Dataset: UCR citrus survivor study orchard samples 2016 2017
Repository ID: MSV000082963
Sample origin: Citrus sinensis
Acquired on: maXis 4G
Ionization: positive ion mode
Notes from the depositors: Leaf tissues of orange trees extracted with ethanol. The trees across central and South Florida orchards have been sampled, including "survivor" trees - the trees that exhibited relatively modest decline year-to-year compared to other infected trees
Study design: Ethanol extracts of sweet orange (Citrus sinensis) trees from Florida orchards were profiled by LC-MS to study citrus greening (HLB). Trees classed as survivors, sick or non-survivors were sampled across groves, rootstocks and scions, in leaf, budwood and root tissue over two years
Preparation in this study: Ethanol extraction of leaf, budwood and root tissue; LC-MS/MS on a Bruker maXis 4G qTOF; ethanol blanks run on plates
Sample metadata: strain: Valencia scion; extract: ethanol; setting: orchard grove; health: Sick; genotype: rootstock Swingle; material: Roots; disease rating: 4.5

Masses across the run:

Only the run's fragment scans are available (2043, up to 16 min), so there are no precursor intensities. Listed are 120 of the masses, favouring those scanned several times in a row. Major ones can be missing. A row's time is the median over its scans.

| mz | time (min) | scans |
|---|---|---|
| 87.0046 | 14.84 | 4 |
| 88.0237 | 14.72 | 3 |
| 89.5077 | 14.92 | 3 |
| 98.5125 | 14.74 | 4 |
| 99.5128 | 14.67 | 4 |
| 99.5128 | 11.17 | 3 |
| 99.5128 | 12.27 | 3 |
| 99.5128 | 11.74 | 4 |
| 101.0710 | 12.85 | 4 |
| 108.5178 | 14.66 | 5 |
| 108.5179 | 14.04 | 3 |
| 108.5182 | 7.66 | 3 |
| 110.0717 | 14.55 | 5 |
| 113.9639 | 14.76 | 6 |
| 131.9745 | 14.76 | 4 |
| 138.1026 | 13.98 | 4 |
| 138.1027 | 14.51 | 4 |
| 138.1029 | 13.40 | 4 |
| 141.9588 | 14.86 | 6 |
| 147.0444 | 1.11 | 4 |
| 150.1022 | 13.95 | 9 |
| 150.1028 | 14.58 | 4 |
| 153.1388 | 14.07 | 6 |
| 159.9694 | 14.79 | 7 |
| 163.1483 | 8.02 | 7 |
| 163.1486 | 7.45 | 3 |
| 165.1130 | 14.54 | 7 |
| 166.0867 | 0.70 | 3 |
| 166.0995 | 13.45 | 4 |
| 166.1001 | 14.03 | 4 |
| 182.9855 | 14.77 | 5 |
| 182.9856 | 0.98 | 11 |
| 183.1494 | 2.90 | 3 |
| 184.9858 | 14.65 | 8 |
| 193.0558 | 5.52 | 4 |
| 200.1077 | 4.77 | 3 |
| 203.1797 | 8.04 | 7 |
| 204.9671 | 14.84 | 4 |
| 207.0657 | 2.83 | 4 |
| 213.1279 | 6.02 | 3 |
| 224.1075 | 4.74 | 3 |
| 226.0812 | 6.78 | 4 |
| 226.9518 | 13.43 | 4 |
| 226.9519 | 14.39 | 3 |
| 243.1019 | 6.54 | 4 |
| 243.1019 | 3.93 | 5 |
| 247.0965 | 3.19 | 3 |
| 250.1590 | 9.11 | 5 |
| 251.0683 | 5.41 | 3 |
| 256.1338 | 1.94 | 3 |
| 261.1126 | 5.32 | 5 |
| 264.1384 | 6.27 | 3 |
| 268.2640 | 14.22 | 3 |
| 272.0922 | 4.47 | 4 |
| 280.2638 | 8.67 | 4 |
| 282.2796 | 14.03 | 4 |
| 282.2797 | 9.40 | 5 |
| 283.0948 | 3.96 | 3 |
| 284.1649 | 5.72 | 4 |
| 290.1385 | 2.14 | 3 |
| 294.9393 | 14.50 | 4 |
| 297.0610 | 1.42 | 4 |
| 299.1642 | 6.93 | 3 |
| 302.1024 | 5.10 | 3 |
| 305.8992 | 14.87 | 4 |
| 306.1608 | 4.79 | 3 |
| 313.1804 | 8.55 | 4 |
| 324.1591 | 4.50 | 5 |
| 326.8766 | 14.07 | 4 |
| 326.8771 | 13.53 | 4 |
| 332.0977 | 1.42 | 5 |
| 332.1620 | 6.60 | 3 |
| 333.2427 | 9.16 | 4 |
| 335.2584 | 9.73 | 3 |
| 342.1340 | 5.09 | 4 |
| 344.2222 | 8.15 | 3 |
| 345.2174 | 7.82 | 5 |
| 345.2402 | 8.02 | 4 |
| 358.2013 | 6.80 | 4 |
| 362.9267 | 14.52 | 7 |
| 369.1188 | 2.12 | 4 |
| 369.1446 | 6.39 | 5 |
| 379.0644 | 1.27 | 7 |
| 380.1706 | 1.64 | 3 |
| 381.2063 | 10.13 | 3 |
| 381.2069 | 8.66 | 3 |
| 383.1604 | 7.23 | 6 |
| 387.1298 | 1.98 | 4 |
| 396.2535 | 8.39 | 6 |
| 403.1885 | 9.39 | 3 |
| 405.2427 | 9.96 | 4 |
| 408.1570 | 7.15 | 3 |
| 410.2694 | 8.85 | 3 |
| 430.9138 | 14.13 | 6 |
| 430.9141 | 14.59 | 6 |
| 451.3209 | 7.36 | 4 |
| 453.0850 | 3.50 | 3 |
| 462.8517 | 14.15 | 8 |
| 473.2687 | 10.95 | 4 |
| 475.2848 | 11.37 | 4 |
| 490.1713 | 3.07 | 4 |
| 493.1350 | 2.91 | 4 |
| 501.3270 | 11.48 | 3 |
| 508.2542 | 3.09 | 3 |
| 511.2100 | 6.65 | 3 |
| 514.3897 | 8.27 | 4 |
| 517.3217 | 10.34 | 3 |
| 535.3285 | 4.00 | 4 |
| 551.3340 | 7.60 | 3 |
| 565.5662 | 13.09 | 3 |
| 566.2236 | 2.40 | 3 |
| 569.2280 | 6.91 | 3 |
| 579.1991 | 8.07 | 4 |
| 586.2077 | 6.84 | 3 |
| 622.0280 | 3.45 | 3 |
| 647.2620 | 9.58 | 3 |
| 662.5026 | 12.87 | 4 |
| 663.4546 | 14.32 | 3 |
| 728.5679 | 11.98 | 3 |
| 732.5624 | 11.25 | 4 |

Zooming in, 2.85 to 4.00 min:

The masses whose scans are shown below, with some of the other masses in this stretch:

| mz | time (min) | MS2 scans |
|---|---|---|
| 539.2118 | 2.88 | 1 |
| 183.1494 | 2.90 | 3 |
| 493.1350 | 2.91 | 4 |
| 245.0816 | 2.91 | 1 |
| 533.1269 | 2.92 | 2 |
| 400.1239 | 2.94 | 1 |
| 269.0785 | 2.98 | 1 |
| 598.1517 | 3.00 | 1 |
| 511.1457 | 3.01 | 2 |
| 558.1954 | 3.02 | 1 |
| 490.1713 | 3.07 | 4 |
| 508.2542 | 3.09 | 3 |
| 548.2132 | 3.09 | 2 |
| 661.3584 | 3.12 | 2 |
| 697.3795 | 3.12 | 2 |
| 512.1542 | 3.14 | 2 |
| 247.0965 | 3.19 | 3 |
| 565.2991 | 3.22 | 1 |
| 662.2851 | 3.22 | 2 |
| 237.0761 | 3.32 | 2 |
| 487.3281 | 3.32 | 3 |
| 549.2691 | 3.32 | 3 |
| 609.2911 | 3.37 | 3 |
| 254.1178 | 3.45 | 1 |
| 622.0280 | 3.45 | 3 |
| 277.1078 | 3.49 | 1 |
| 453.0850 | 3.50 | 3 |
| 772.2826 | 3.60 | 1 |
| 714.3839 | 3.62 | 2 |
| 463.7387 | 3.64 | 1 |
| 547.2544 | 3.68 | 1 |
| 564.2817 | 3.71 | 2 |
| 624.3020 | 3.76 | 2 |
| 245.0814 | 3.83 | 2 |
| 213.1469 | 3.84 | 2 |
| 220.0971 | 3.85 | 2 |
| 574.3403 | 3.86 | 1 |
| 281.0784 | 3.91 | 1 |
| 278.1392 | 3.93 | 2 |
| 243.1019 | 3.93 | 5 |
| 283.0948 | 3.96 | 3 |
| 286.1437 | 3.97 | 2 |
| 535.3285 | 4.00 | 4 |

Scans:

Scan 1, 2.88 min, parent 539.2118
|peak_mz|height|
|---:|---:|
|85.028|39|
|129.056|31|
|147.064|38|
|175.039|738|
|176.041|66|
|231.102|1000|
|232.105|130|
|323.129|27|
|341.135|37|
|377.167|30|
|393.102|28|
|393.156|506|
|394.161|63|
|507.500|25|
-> C26H35O12+; most likely C26H34O12 as [M+H]+. No structure assigned. (p = 0.96). Class: Coumarins and derivatives.
Peak assignments: 175.039 C10H7O3+ | 231.102 C14H15O3+ | 393.156 C20H25O8+
Candidates for C26H34O12 [M+H]+, with the chance of each: CC(C)=CCc1c(OC2OC(COC3OC(C)C(O)C(O)C3O)C(O)C(O)C2O)ccc2ccc(=O)oc12 (in silico): 0.18 | something else: 0.82

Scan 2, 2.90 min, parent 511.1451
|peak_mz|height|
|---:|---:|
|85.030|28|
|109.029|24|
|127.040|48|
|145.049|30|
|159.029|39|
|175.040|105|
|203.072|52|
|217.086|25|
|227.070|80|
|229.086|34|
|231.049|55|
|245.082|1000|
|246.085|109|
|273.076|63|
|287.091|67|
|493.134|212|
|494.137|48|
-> Composition C23H27O13+; not identified further. (p = 0.98).
Peak assignments: 127.040 C6H7O3+ | 175.040 C10H7O3+ | 203.072 C12H11O3+ | 227.070 C14H11O3+ | 231.049 C9H11O7+ | 245.082 C14H13O4+ | 273.076 C15H13O5+ | 287.091 C16H15O5+ | 493.134 C23H25O12+ loss of H2O

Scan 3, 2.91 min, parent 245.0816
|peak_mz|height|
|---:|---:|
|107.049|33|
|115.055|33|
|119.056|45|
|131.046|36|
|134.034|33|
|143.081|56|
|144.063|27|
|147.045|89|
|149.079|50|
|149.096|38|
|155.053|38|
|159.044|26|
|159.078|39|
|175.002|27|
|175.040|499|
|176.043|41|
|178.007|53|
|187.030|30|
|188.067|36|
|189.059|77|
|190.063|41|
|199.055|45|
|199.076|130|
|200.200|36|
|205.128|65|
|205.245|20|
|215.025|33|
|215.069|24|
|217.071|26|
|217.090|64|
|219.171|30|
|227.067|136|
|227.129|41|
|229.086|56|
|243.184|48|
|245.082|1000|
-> C14H13O4+; most likely C14H12O4 as [M+H]+. No structure assigned. (p = 0.76).
Peak assignments: 107.049 C7H7O+ | 115.055 C9H7+ | 147.045 C9H7O2+ loss of C5H6O2 | 159.044 C10H7O2+ loss of C4H6O2 | 175.040 C10H7O3+ loss of C4H6O | 199.076 C13H11O2+ loss of CH2O2 | 215.069 C13H11O3+ loss of CH2O | 245.082 C14H13O4+ (precursor)

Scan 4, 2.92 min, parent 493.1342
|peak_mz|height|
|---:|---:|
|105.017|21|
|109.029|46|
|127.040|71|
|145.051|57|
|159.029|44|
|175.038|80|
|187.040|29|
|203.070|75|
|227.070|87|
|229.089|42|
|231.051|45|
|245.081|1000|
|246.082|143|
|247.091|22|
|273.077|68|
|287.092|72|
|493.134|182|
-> Composition C23H25O12+; not identified further. (p = 0.99). Class: Coumarins and derivatives.
Peak assignments: 109.029 C6H5O2+ | 127.040 C6H7O3+ | 145.051 C6H9O4+ | 159.029 C6H7O5+ | 175.038 C10H7O3+ | 203.070 C12H11O3+ | 227.070 C14H11O3+ | 231.051 C9H11O7+ | 245.081 C14H13O4+ | 273.077 C15H13O5+ | 287.092 C16H15O5+ | 493.134 C23H25O12+ (precursor)

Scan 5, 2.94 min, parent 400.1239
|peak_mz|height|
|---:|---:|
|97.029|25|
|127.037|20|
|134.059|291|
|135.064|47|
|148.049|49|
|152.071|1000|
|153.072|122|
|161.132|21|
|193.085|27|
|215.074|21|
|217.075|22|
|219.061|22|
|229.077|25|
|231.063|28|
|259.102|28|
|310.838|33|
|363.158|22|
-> C17H22NO10+; most likely C17H21NO10 as [M+H]+. No structure assigned. (p = 0.94).
Peak assignments: 134.059 C8H8NO+ | 152.071 C8H10NO2+
Candidates for C17H21NO10 [M+H]+, with the chance of each: CNc1ccccc1C(=O)OC1OC(COC(=O)CC(=O)O)C(O)C(O)C1O (in silico): 0.14 | something else: 0.86

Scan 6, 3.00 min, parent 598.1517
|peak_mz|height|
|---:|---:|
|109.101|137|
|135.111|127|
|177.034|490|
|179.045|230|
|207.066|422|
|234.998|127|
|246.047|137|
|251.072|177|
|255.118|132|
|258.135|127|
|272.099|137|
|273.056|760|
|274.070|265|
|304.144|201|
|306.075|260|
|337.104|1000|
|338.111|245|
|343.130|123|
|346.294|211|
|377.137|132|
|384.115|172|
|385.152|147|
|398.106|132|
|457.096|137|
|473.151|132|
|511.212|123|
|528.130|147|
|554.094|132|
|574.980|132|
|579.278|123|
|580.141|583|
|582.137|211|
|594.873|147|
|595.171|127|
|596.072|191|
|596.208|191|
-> Mass differences fit H2O to 580.141. Ranked ion formulas (unconfirmed): C27H29NNaO13+, score 0.54; C29H28NO13+, score 0.24. Top candidate: [M+Na]+ of C27H29NO13. If C27H29NNaO13+: fragment formulas: 580.141 C27H27NNaO12+, 554.094 C24H21NNaO13+, 384.115 C13H22NO12+, 272.099 C8H18NO9+, 258.135 C12H20NO5+, 246.047 C5H12NO10+, 207.066 C11H11O4+, 179.045 C11H8NaO+, 109.101 C8H13+.

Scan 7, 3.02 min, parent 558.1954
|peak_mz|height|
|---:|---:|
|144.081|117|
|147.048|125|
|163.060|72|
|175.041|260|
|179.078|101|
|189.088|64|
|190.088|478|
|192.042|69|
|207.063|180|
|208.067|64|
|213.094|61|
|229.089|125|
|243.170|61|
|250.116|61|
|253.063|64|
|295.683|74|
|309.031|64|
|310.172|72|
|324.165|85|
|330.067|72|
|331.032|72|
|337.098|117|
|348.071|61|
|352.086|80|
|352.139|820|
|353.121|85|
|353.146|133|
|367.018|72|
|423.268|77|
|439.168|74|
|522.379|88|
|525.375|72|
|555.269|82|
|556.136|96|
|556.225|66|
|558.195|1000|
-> Best ion formula, uncertain: C28H32NO11+. A better scan would help confirm this. (p = 0.74).
Peak assignments: 144.081 C10H10N+ | 163.060 C6H11O5+ | 207.063 C11H11O4+ | 348.071 C16H14NO8+ | 352.086 C12H18NO11+ | 352.139 C17H22NO7+ | 353.121 C17H21O8+ | 558.195 C28H32NO11+ (precursor)

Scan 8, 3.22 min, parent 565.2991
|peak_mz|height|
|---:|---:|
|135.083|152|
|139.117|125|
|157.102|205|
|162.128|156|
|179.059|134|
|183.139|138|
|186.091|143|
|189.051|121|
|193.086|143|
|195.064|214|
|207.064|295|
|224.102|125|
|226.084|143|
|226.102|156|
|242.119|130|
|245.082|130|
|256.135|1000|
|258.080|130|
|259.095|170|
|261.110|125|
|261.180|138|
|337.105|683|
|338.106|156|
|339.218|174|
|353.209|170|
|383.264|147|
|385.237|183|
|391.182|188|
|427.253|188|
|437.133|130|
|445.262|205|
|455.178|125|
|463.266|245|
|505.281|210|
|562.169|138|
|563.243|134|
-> Mass differences fit C6H12O6 to 385.237. Low-mass fragments fit 162.128 C11H16N+, 157.102 C12H13+.

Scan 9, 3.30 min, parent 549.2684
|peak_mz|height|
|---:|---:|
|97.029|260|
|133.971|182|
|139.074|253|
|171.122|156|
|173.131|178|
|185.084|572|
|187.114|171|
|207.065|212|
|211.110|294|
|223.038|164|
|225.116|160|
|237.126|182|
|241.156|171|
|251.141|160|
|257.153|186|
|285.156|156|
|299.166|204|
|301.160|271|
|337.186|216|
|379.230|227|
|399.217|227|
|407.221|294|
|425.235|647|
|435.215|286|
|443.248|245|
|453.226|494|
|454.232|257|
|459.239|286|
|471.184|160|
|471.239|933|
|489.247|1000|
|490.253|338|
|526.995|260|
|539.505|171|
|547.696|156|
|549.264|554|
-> Best ion formula, uncertain: C29H41O10+. (p = 0.59).
Peak assignments: 97.029 C5H5O2+ | 139.074 C8H11O2+ | 173.131 C13H17+ | 207.065 C11H11O4+ | 211.110 C15H15O+ | 237.126 C17H17O+ | 251.141 C18H19O+ | 257.153 C17H21O2+ | 285.156 C11H25O8+ | 299.166 C19H23O3+ | 301.160 C22H21O+ | 337.186 C15H29O8+ | 379.230 C18H35O8+ | 399.217 C24H31O5+ | 407.221 C26H31O4+ | 435.215 C27H31O5+ | 453.226 C27H33O6+ | 459.239 C26H35O7+ loss of C3H6O3 | 471.239 C27H35O7+ loss of C2H6O3 | 489.247 C27H37O8+ loss of C2H4O2 | 549.264 C29H41O10+ (precursor)

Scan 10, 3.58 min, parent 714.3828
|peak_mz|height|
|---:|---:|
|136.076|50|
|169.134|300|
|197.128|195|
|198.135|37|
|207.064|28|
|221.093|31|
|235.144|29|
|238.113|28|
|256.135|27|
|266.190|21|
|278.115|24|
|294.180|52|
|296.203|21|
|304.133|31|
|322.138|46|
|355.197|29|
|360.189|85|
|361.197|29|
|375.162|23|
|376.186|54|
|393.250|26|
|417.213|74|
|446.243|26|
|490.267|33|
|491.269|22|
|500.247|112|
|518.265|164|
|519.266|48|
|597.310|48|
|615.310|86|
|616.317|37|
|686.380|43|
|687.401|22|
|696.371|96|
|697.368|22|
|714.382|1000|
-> C35H52N7O9+; most likely C35H51N7O9 as [M+H]+. No structure assigned. (p = 0.98). Class: Carboxylic acids and derivatives.
Peak assignments: 136.076 C8H10NO+ | 169.134 C9H17N2O+ | 197.128 C10H17N2O2+ | 198.135 C8H16N5O+ | 207.064 C11H11O4+ | 221.093 C11H13N2O3+ | 235.144 C13H19N2O2+ | 238.113 C6H16N5O5+ | 266.190 C19H24N+ | 294.180 C15H24N3O3+ | 615.310 C30H43N6O8+ loss of C5H9NO | 696.371 C35H50N7O8+ loss of H2O | 714.382 C35H52N7O9+ (precursor)
Candidates for C35H51N7O9 [M+H]+, with the chance of each: CC(C)C1NC(=O)C2CCCN2C(=O)C(C(C)C)NC(=O)C2CCCN2C(=O)C(C(C)O)NC(=O)CNC(=O)C(Cc2ccc(O)cc2)NC1=O (in silico): 0.21 | something else: 0.79

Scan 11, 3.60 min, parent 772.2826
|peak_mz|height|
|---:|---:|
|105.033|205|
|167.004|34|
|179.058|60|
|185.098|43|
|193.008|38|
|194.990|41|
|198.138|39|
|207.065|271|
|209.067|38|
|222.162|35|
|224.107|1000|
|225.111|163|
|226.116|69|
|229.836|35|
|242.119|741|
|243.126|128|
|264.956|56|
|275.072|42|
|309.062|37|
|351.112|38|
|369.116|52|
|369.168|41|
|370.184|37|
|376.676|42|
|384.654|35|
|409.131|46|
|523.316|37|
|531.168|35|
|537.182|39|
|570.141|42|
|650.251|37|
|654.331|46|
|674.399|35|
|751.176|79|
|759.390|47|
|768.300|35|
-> Best ion formula, uncertain: C38H46NO16+. (p = 0.61).
Peak assignments: 105.033 C7H5O+ | 207.065 C11H11O4+ | 224.107 C15H14NO+ | 242.119 C15H16NO2+ | 275.072 C18H11O3+ | 369.116 C17H21O9+ | 369.168 C22H25O5+ | 570.141 C24H28NO15+

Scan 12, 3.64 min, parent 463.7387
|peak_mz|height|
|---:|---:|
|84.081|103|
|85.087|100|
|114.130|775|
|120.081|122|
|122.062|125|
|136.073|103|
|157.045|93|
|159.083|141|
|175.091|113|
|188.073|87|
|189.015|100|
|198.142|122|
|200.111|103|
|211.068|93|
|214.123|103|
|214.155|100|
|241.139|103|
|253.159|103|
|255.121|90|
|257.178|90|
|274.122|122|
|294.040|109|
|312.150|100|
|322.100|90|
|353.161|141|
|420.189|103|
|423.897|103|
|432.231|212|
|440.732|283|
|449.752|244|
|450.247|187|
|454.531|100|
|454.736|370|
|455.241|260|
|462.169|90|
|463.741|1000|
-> Low-mass fragments fit 120.081 C8H10N+, 84.081 C5H10N+.

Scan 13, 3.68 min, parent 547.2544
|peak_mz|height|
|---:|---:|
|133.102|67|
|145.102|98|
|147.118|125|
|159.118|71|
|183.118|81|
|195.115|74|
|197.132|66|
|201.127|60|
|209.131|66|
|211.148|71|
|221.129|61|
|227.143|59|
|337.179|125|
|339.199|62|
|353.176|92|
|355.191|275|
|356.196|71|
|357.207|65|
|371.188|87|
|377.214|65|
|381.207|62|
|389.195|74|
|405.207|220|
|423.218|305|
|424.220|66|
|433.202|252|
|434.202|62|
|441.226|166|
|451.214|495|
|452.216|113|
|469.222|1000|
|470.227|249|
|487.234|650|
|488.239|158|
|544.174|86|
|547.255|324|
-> Composition C29H39O10+; not identified further. (p = 0.99).
Peak assignments: 133.102 C10H13+ | 145.102 C11H13+ | 147.118 C11H15+ | 183.118 C14H15+ | 195.115 C15H15+ | 197.132 C15H17+ | 201.127 C14H17O+ | 209.131 C16H17+ | 211.148 C16H19+ | 227.143 C16H19O+ | 337.179 C22H25O3+ | 339.199 C15H31O8+ | 353.176 C22H25O4+ | 355.191 C22H27O4+ | 357.207 C22H29O4+ | 371.188 C15H31O10+ | 377.214 C18H33O8+ | 381.207 C24H29O4+ | 389.195 C22H29O6+ | 405.207 C26H29O4+ | 433.202 C27H29O5+ | 441.226 C26H33O6+ | 451.214 C27H31O6+ | 469.222 C27H33O7+ loss of C2H6O3 | 487.234 C27H35O8+ loss of C2H4O2 | 547.255 C29H39O10+ (precursor)

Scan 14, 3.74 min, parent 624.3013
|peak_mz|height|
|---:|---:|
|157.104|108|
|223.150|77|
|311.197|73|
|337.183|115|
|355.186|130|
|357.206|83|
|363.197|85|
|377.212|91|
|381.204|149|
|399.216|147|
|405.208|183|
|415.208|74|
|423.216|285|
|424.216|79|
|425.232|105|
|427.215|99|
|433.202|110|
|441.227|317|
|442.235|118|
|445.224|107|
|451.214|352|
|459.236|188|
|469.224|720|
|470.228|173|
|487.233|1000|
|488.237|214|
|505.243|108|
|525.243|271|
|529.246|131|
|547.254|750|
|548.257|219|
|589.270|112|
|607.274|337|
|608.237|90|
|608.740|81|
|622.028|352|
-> C31H46NO12+; most likely C31H42O12 as [M+NH4]+. No structure assigned. (p = 0.98).
Peak assignments: 223.150 C17H19+ | 337.183 C15H29O8+ | 357.206 C22H29O4+ | 381.204 C24H29O4+ | 399.216 C24H31O5+ | 405.208 C19H33O9+ | 415.208 C24H31O6+ | 424.216 C18H34NO10+ | 425.232 C26H33O5+ | 427.215 C18H35O11+ | 441.227 C26H33O6+ | 442.235 C29H32NO3+ | 451.214 C20H35O11+ | 459.236 C26H35O7+ | 469.224 C20H37O12+ | 487.233 C27H35O8+ | 505.243 C27H37O9+ | 529.246 C29H37O9+ | 547.254 C29H39O10+ loss of C2H7NO2 | 607.274 C31H43O12+ loss of NH3

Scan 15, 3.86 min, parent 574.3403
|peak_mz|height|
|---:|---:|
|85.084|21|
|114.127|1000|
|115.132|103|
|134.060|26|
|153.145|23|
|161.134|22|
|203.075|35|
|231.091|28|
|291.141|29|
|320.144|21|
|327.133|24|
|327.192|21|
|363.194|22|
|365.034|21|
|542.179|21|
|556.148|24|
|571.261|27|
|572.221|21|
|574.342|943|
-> Best ion formula, uncertain: C33H44N5O4+. (p = 0.57).
Peak assignments: 114.127 C7H16N+ | 574.342 C33H44N5O4+ (precursor)
Candidates for C33H43N5O4 [M+H]+, with the chance of each: CC(C)CC(C(=O)NC1C(=O)NC(Cc2c[nH]c3ccccc23)C(=O)NC=Cc2ccc(cc2)OC1C(C)C)N(C)C: 0.20 | CCC(C)C(C(=O)NC1C(=O)NC(Cc2c[nH]c3ccccc23)C(=O)NC=Cc2ccc(cc2)OC1C(C)C)N(C)C: 0.14 | something else: 0.66

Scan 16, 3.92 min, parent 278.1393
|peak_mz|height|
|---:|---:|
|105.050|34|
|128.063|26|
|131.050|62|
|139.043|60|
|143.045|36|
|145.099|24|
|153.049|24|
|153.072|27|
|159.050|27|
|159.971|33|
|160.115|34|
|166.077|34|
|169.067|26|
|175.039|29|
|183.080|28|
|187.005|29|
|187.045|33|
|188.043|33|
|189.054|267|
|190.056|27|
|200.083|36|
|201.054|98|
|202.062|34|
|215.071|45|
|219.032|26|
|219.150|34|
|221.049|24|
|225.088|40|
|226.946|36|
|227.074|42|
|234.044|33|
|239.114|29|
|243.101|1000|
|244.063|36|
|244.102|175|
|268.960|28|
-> Composition C15H20NO4+; not identified further. (p = 0.98).
Peak assignments: 131.050 C9H7O+ | 189.054 C11H9O3+ loss of C4H11NO | 201.054 C12H9O3+ | 215.071 C13H11O3+ | 243.101 C15H15O3+ loss of H2O + NH3
Candidates for C15H16O4 [M+NH4]+, with the chance of each: Auraptenol, C=C(C)C(O)Cc1c(OC)ccc2ccc(=O)oc12: 0.31 | something else: 0.69

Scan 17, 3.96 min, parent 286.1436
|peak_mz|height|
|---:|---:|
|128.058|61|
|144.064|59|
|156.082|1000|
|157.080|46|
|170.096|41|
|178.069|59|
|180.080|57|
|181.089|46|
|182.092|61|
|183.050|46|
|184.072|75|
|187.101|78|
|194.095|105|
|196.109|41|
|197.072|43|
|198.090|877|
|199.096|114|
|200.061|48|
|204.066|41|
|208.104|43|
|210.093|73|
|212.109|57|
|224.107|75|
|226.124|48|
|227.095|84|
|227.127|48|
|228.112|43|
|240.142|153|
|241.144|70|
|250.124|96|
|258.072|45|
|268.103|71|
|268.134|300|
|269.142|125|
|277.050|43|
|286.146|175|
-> C17H20NO3+; most likely C17H19NO3 as [M+H]+. No structure assigned. (p = 0.76).
Peak assignments: 144.064 C6H10NO3+ | 156.082 C11H10N+ | 170.096 C12H12N+ | 180.080 C13H10N+ | 194.095 C14H12N+ loss of C3H8O3 | 198.090 C13H12NO+ loss of C4H8O2 | 204.066 C11H10NO3+ loss of C6H10 | 210.093 C14H12NO+ loss of C3H8O2 | 212.109 C14H14NO+ loss of C3H6O2 | 224.107 C15H14NO+ loss of C2H6O2 | 226.124 C15H16NO+ loss of C2H4O2 | 250.124 C17H16NO+ loss of 2 H2O | 268.134 C17H18NO2+ loss of H2O | 286.146 C17H20NO3+ (precursor)

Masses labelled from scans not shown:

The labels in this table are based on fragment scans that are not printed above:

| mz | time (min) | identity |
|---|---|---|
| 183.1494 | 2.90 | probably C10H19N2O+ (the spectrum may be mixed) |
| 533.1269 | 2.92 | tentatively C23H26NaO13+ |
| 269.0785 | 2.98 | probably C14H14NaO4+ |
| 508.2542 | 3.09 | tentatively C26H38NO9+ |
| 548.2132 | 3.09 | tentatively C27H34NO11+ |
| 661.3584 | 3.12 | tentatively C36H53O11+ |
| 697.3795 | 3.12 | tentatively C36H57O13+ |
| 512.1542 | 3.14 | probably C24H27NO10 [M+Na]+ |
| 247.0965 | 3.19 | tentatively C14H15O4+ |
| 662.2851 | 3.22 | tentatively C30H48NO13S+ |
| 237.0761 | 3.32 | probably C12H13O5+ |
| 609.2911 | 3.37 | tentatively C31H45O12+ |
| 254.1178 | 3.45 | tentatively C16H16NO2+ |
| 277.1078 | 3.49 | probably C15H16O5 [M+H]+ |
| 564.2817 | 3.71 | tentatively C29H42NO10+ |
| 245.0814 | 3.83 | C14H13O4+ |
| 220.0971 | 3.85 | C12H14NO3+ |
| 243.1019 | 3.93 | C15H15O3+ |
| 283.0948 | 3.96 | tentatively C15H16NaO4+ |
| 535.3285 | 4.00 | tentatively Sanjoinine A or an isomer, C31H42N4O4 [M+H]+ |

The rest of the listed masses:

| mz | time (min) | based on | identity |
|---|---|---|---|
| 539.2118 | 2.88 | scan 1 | probably C26H34O12 [M+H]+ |
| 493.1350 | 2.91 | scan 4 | C23H25O12+ |
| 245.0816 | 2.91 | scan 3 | probably C14H12O4 [M+H]+ |
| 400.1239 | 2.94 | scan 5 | probably C17H21NO10 [M+H]+ |
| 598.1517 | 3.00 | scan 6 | not assigned |
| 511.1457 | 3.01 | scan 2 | C23H27O13+ |
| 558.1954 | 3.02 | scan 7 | tentatively C28H32NO11+ |
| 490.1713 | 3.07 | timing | probably [M+H]+ of the molecule that gives 512.1542 (C24H27NO10) |
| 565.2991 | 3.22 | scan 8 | not assigned |
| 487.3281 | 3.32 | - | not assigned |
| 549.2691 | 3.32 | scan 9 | tentatively C29H41O10+ |
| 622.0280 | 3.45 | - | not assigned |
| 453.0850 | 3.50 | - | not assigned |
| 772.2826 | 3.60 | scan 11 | tentatively C38H46NO16+ |
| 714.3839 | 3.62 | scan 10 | probably C35H51N7O9 [M+H]+ |
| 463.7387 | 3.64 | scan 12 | not assigned |
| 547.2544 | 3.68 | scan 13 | C29H39O10+ |
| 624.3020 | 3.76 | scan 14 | probably C31H42O12 [M+NH4]+ |
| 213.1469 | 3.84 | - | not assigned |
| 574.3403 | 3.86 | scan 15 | tentatively C33H44N5O4+ |
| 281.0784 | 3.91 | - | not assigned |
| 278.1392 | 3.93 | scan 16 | C15H20NO4+ |
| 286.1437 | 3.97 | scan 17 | probably C17H19NO3 [M+H]+ |

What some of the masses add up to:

- At 3.14 min, 2 masses probably come from one molecule, C24H27NO10: 512.1542 [M+Na]+ and 490.1713 [M+H]+.